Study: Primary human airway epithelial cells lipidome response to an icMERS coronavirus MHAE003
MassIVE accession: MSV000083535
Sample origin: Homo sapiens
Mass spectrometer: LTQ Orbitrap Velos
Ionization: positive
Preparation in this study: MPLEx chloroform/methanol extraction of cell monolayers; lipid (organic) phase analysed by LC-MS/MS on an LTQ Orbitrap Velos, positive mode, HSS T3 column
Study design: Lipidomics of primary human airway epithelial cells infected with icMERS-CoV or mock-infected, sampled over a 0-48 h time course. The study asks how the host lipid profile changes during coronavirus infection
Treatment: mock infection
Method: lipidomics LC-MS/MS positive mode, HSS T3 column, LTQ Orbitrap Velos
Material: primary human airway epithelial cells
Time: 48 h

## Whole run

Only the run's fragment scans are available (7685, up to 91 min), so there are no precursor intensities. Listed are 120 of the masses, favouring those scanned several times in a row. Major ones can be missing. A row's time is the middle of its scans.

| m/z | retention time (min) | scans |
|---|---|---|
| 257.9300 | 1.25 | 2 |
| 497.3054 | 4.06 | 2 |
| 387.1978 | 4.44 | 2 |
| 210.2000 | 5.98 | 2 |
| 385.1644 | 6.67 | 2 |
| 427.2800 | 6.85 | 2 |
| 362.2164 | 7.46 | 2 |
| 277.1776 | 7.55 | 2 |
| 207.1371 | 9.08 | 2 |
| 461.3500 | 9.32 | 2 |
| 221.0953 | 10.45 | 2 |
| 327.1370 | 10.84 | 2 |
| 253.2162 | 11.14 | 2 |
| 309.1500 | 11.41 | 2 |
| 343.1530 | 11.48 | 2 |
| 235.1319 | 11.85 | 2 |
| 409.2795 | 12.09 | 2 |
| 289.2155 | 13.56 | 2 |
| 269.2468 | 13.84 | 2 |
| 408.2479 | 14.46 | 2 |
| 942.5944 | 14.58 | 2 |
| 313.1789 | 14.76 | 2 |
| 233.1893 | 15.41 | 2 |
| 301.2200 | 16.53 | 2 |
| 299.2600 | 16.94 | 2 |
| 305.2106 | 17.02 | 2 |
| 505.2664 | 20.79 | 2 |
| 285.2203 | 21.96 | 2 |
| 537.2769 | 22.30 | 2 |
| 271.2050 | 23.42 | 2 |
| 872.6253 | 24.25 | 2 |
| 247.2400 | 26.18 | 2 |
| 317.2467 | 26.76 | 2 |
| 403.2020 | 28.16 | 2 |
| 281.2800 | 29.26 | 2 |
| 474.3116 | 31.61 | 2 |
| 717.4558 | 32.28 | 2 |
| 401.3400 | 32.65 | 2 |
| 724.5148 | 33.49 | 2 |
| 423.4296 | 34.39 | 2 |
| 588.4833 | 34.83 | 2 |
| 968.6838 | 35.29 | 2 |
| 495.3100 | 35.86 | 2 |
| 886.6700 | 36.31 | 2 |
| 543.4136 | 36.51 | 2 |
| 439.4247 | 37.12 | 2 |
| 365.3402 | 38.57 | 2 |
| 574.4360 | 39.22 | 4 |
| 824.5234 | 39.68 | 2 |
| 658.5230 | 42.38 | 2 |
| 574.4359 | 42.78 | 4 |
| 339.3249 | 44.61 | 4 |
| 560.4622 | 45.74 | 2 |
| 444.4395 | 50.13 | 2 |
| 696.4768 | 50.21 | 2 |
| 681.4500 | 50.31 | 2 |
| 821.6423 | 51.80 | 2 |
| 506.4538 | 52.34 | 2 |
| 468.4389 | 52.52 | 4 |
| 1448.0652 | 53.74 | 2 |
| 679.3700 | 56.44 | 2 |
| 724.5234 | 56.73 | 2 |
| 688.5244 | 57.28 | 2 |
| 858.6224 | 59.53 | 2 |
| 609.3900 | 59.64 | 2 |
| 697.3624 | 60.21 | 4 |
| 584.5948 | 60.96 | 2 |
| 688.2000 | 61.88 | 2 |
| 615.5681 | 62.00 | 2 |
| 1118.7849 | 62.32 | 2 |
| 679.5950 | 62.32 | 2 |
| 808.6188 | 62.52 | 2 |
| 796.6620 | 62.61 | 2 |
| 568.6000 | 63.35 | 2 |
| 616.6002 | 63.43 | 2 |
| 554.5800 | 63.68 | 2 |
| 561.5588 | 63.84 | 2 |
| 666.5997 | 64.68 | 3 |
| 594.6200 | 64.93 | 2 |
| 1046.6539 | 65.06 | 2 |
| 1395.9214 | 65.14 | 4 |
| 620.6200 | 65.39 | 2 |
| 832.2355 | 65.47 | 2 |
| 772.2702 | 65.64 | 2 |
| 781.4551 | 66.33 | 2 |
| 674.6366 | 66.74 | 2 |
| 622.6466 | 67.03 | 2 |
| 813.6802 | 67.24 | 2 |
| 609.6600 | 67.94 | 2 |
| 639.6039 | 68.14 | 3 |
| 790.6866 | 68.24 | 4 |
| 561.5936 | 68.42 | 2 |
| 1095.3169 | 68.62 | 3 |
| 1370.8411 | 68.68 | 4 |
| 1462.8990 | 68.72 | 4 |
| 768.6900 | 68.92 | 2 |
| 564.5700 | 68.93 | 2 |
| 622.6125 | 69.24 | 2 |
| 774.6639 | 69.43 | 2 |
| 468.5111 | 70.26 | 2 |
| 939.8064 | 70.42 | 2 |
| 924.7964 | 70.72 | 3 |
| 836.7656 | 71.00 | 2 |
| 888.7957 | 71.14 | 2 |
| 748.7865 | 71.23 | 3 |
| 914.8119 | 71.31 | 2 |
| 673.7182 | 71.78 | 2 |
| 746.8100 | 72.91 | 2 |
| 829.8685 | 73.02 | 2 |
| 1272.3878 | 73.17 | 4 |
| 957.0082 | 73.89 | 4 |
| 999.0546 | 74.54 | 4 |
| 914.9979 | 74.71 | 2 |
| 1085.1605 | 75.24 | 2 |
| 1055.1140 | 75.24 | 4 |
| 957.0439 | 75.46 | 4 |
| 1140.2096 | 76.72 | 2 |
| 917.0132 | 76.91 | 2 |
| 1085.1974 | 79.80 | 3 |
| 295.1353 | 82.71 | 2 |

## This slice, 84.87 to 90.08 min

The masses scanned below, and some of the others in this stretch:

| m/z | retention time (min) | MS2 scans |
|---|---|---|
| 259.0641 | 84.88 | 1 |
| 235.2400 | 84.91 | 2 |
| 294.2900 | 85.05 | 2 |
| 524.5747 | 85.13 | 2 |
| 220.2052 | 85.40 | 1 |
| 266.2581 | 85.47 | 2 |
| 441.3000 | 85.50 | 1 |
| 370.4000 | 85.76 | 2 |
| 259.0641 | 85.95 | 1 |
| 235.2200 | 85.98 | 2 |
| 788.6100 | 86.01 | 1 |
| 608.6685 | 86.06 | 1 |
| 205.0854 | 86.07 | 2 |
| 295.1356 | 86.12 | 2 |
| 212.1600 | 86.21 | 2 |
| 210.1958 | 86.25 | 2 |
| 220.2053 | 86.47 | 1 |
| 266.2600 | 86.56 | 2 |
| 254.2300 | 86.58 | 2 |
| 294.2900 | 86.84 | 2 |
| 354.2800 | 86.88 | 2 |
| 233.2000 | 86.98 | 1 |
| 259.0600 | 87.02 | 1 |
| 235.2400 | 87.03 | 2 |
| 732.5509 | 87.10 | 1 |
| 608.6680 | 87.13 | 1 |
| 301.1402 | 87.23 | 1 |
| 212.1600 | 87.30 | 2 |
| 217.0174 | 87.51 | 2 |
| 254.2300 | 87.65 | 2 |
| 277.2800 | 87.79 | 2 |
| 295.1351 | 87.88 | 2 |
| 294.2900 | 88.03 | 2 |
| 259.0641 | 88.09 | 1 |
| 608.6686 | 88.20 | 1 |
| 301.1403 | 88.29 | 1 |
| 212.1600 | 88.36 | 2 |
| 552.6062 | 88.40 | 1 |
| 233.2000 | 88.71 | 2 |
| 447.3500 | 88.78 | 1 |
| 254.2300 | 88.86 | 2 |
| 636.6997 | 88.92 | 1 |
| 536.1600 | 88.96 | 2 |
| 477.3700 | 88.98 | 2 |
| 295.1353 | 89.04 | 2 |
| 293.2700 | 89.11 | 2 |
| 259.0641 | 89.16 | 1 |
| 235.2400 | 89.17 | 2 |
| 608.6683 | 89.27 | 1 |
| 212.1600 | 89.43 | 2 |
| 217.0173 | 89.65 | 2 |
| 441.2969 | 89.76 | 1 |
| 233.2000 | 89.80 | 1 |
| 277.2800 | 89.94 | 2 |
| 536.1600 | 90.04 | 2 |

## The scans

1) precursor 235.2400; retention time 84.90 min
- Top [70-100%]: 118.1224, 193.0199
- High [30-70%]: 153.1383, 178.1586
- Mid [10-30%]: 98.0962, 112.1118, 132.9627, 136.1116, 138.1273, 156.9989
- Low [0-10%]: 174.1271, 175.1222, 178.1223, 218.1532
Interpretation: Possibly a dimer of the ion at 118.1224.

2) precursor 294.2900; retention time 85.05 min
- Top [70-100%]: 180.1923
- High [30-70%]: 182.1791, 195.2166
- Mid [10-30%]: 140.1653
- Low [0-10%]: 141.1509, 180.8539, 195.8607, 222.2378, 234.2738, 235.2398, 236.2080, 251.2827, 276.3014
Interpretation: The ion is C18H36N3+. A better scan would help confirm this. Much of the strong signal is not assigned to this ion.

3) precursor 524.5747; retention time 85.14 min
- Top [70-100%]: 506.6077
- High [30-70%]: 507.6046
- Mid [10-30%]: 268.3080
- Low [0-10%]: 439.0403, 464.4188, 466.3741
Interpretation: Best ion formula, uncertain: C35H74NO+.

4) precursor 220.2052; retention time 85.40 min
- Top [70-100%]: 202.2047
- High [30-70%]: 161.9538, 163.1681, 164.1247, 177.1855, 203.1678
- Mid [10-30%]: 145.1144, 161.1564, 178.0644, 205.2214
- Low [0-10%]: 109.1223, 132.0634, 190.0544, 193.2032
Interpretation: Best ion formula, uncertain: C15H26N+. A better scan would help confirm this. Much of the strong signal is not assigned to this ion.

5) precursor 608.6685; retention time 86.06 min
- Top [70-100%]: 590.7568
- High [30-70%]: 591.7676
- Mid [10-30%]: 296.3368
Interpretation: Best ion formula, uncertain: C41H86NO+.

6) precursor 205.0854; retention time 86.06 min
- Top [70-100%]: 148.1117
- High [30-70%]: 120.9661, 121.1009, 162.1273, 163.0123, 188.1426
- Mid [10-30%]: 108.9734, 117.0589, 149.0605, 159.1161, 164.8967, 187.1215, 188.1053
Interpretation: Unassigned.

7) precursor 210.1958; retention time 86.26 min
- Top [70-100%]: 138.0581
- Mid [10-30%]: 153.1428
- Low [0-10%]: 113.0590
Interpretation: The ion is C12H24N3+. A better scan would help confirm this. Much of the strong signal is not assigned to this ion.

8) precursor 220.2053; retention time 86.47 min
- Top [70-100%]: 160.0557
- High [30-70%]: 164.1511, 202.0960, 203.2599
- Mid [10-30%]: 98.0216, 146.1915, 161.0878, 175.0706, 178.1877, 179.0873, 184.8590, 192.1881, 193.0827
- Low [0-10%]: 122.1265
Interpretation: No annotation.

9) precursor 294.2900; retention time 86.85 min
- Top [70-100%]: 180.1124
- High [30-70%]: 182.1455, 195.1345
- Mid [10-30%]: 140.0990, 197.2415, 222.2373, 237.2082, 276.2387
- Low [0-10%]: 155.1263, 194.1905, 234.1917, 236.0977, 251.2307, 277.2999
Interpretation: The ion is C18H36N3+. A better scan would help confirm this. Much of the strong signal is not assigned to this ion.

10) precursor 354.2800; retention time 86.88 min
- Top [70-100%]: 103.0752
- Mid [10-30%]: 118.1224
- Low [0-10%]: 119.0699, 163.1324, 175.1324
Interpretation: Small ions: 163.1324 C8H19O3+, 119.0699 C5H11O3+, 118.1224 C6H16NO+.

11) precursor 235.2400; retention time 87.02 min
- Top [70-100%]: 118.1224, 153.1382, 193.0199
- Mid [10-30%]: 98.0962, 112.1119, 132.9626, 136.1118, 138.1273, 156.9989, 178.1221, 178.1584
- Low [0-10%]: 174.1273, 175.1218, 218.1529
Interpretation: Possibly a dimer of the ion at 118.1224.

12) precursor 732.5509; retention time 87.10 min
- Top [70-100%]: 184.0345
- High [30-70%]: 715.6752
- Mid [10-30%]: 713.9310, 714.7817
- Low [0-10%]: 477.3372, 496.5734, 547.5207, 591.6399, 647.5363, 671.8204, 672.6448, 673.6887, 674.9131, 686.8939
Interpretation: Best ion formula, uncertain: C40H79NO8P+.

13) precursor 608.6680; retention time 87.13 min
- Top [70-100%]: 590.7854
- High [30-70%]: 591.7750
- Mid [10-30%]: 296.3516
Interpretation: Likely inorganic or metal-containing ion. A better scan would help confirm this. Confidence 0.78.

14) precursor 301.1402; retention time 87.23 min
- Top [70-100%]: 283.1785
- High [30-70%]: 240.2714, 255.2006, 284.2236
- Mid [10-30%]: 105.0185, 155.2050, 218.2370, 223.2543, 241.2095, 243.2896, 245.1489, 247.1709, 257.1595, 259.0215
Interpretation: Small ions: 105.0185 C3H5O4+.

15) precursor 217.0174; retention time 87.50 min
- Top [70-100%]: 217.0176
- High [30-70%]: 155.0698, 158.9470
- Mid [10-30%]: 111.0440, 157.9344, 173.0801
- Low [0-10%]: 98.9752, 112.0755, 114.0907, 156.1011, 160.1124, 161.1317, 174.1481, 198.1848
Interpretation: Not annotated.

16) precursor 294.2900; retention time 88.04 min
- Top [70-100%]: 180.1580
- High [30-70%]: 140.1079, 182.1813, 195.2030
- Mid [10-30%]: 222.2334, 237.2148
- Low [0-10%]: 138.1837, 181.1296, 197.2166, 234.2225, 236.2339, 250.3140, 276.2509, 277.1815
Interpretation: The ion is C18H36N3+. A better scan would help confirm this. Much of the strong signal is not assigned to this ion.

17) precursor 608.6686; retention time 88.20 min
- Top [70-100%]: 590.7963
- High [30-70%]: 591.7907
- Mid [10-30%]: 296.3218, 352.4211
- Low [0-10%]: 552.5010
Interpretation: Best ion formula, uncertain: C41H86NO+. A better scan would help confirm this.

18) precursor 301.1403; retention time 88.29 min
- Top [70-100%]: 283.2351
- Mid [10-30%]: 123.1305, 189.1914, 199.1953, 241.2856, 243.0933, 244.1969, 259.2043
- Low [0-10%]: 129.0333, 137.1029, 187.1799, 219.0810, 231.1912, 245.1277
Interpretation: Best ion formula, uncertain: C16H22NaO4+. Another ion of the same compound would help confirm this. Much of the strong signal is not assigned to this ion.

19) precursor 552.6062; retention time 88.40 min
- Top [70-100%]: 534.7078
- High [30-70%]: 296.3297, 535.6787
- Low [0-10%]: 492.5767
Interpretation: Best ion formula, uncertain: C37H78NO+.

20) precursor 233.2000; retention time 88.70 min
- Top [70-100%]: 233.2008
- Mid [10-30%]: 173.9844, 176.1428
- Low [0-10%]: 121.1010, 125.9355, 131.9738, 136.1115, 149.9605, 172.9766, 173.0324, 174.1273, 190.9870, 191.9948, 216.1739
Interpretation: Neutral losses: NH3 to 216.1739. Small ions: 174.1273 C12H16N+, 121.1010 C9H13+.

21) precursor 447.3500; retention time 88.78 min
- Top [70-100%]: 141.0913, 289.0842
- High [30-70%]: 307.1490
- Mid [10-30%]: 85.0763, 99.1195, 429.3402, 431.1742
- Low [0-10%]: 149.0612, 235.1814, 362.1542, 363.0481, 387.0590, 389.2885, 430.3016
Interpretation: Neutral losses: H2O to 429.3402. Small ions: 141.0913 C8H13O2+, 85.0763 C4H9N2+.

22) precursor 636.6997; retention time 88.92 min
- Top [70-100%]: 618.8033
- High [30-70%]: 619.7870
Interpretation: Likely inorganic or metal-containing ion. A better scan would help confirm this. Confidence 0.78.

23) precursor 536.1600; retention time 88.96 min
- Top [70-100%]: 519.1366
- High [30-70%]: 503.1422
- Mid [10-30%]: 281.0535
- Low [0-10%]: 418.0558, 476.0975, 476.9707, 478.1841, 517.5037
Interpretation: Likely siloxane background ion. A better scan would help confirm this. Confidence 0.93.

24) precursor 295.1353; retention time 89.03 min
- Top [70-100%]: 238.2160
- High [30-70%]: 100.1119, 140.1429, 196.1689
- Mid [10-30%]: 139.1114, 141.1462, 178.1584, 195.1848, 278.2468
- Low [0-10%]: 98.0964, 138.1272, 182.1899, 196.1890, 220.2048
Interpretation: No annotation.

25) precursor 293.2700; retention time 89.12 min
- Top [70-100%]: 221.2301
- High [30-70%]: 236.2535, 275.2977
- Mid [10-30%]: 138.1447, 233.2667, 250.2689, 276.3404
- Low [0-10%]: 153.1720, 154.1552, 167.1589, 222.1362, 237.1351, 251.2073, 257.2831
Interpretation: The ion is C17H33N4+. A better scan would help confirm this. Much of the strong signal is not assigned to this ion.

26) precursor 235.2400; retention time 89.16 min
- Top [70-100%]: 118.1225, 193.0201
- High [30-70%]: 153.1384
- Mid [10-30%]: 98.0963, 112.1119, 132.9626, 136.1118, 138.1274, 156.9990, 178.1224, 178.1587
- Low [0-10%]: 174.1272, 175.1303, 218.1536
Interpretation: Possibly a dimer of the ion at 118.1225.

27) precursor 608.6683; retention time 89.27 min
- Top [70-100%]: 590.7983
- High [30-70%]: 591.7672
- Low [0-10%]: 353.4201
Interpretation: Best ion formula, uncertain: C41H86NO+.

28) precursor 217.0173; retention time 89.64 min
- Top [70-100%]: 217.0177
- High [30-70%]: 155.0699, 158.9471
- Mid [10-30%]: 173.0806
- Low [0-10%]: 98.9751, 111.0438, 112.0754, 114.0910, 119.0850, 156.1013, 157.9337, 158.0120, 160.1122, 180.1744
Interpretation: Not annotated.

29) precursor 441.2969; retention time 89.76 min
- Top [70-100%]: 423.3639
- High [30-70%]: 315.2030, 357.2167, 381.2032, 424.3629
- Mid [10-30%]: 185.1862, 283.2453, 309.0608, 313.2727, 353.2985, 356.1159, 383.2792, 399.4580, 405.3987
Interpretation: Best ion formula, uncertain: C26H42NaO4+. Another ion of the same compound would help confirm this.

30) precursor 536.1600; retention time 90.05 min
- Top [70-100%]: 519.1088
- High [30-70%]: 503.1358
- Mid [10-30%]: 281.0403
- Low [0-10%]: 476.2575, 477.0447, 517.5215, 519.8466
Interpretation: Likely siloxane background ion. A better scan would help confirm this. Confidence 0.93.

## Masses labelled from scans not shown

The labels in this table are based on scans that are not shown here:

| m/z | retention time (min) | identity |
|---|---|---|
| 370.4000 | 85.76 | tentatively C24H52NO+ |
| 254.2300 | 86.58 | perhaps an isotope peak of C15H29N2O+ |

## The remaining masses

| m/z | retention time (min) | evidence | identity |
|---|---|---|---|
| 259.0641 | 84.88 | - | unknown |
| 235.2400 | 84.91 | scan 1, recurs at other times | unknown (perhaps background, or a peak's tail) |
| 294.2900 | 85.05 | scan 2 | probably C18H36N3+ (the spectrum may be mixed) |
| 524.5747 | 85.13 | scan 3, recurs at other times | tentatively C35H74NO+ (perhaps background, or a peak's tail) |
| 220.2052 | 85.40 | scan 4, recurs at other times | tentatively C15H26N+ (the spectrum may be mixed) (perhaps background, or a peak's tail) |
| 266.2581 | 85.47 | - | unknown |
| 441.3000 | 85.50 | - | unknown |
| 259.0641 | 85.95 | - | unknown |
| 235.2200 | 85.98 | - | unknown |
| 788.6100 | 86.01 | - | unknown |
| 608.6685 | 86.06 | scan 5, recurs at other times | tentatively C41H86NO+ (perhaps background, or a peak's tail) |
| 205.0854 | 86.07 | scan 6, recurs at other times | unknown (perhaps background, or a peak's tail) |
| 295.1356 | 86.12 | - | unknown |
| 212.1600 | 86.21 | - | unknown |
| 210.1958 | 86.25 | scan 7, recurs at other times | probably C12H24N3+ (the spectrum may be mixed) (perhaps background, or a peak's tail) |
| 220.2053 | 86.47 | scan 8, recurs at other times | unknown (perhaps background, or a peak's tail) |
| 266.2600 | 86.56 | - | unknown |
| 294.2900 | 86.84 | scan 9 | probably C18H36N3+ (the spectrum may be mixed) |
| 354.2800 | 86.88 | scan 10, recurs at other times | unknown (perhaps background, or a peak's tail) |
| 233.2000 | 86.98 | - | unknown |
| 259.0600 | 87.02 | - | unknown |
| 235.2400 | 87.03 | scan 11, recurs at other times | unknown (perhaps background, or a peak's tail) |
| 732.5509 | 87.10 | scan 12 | tentatively C40H79NO8P+ |
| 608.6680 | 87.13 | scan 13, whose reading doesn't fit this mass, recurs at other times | unknown (perhaps background, or a peak's tail) |
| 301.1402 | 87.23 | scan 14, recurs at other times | unknown (perhaps background, or a peak's tail) |
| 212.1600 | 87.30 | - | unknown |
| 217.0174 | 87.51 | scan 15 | unknown |
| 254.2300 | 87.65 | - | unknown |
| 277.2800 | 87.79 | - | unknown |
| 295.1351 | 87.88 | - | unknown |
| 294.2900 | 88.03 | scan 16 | probably C18H36N3+ (the spectrum may be mixed) |
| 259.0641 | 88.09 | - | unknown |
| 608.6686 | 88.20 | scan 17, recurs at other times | tentatively C41H86NO+ (perhaps background, or a peak's tail) |
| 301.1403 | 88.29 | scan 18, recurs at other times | tentatively C16H22NaO4+ (the spectrum may be mixed) (perhaps background, or a peak's tail) |
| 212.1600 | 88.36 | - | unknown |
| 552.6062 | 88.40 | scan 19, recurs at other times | tentatively C37H78NO+ (perhaps background, or a peak's tail) |
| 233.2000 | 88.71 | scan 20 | unknown |
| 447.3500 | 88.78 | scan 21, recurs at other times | unknown (perhaps background, or a peak's tail) |
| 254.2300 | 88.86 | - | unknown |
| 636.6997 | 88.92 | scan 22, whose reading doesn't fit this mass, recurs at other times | unknown (perhaps background, or a peak's tail) |
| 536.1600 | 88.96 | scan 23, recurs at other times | probably a siloxane background ion (perhaps background, or a peak's tail) |
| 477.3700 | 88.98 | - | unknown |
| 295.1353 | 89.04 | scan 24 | unknown |
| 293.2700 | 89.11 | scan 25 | probably C17H33N4+ (the spectrum may be mixed) |
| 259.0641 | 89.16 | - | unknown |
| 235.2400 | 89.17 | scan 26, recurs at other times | unknown (perhaps background, or a peak's tail) |
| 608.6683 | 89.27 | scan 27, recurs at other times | tentatively C41H86NO+ (perhaps background, or a peak's tail) |
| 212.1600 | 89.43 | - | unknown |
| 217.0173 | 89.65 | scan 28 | unknown |
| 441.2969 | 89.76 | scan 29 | tentatively C26H42NaO4+ |
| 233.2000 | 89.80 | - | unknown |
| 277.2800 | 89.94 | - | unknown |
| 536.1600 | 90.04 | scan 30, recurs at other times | probably a siloxane background ion (perhaps background, or a peak's tail) |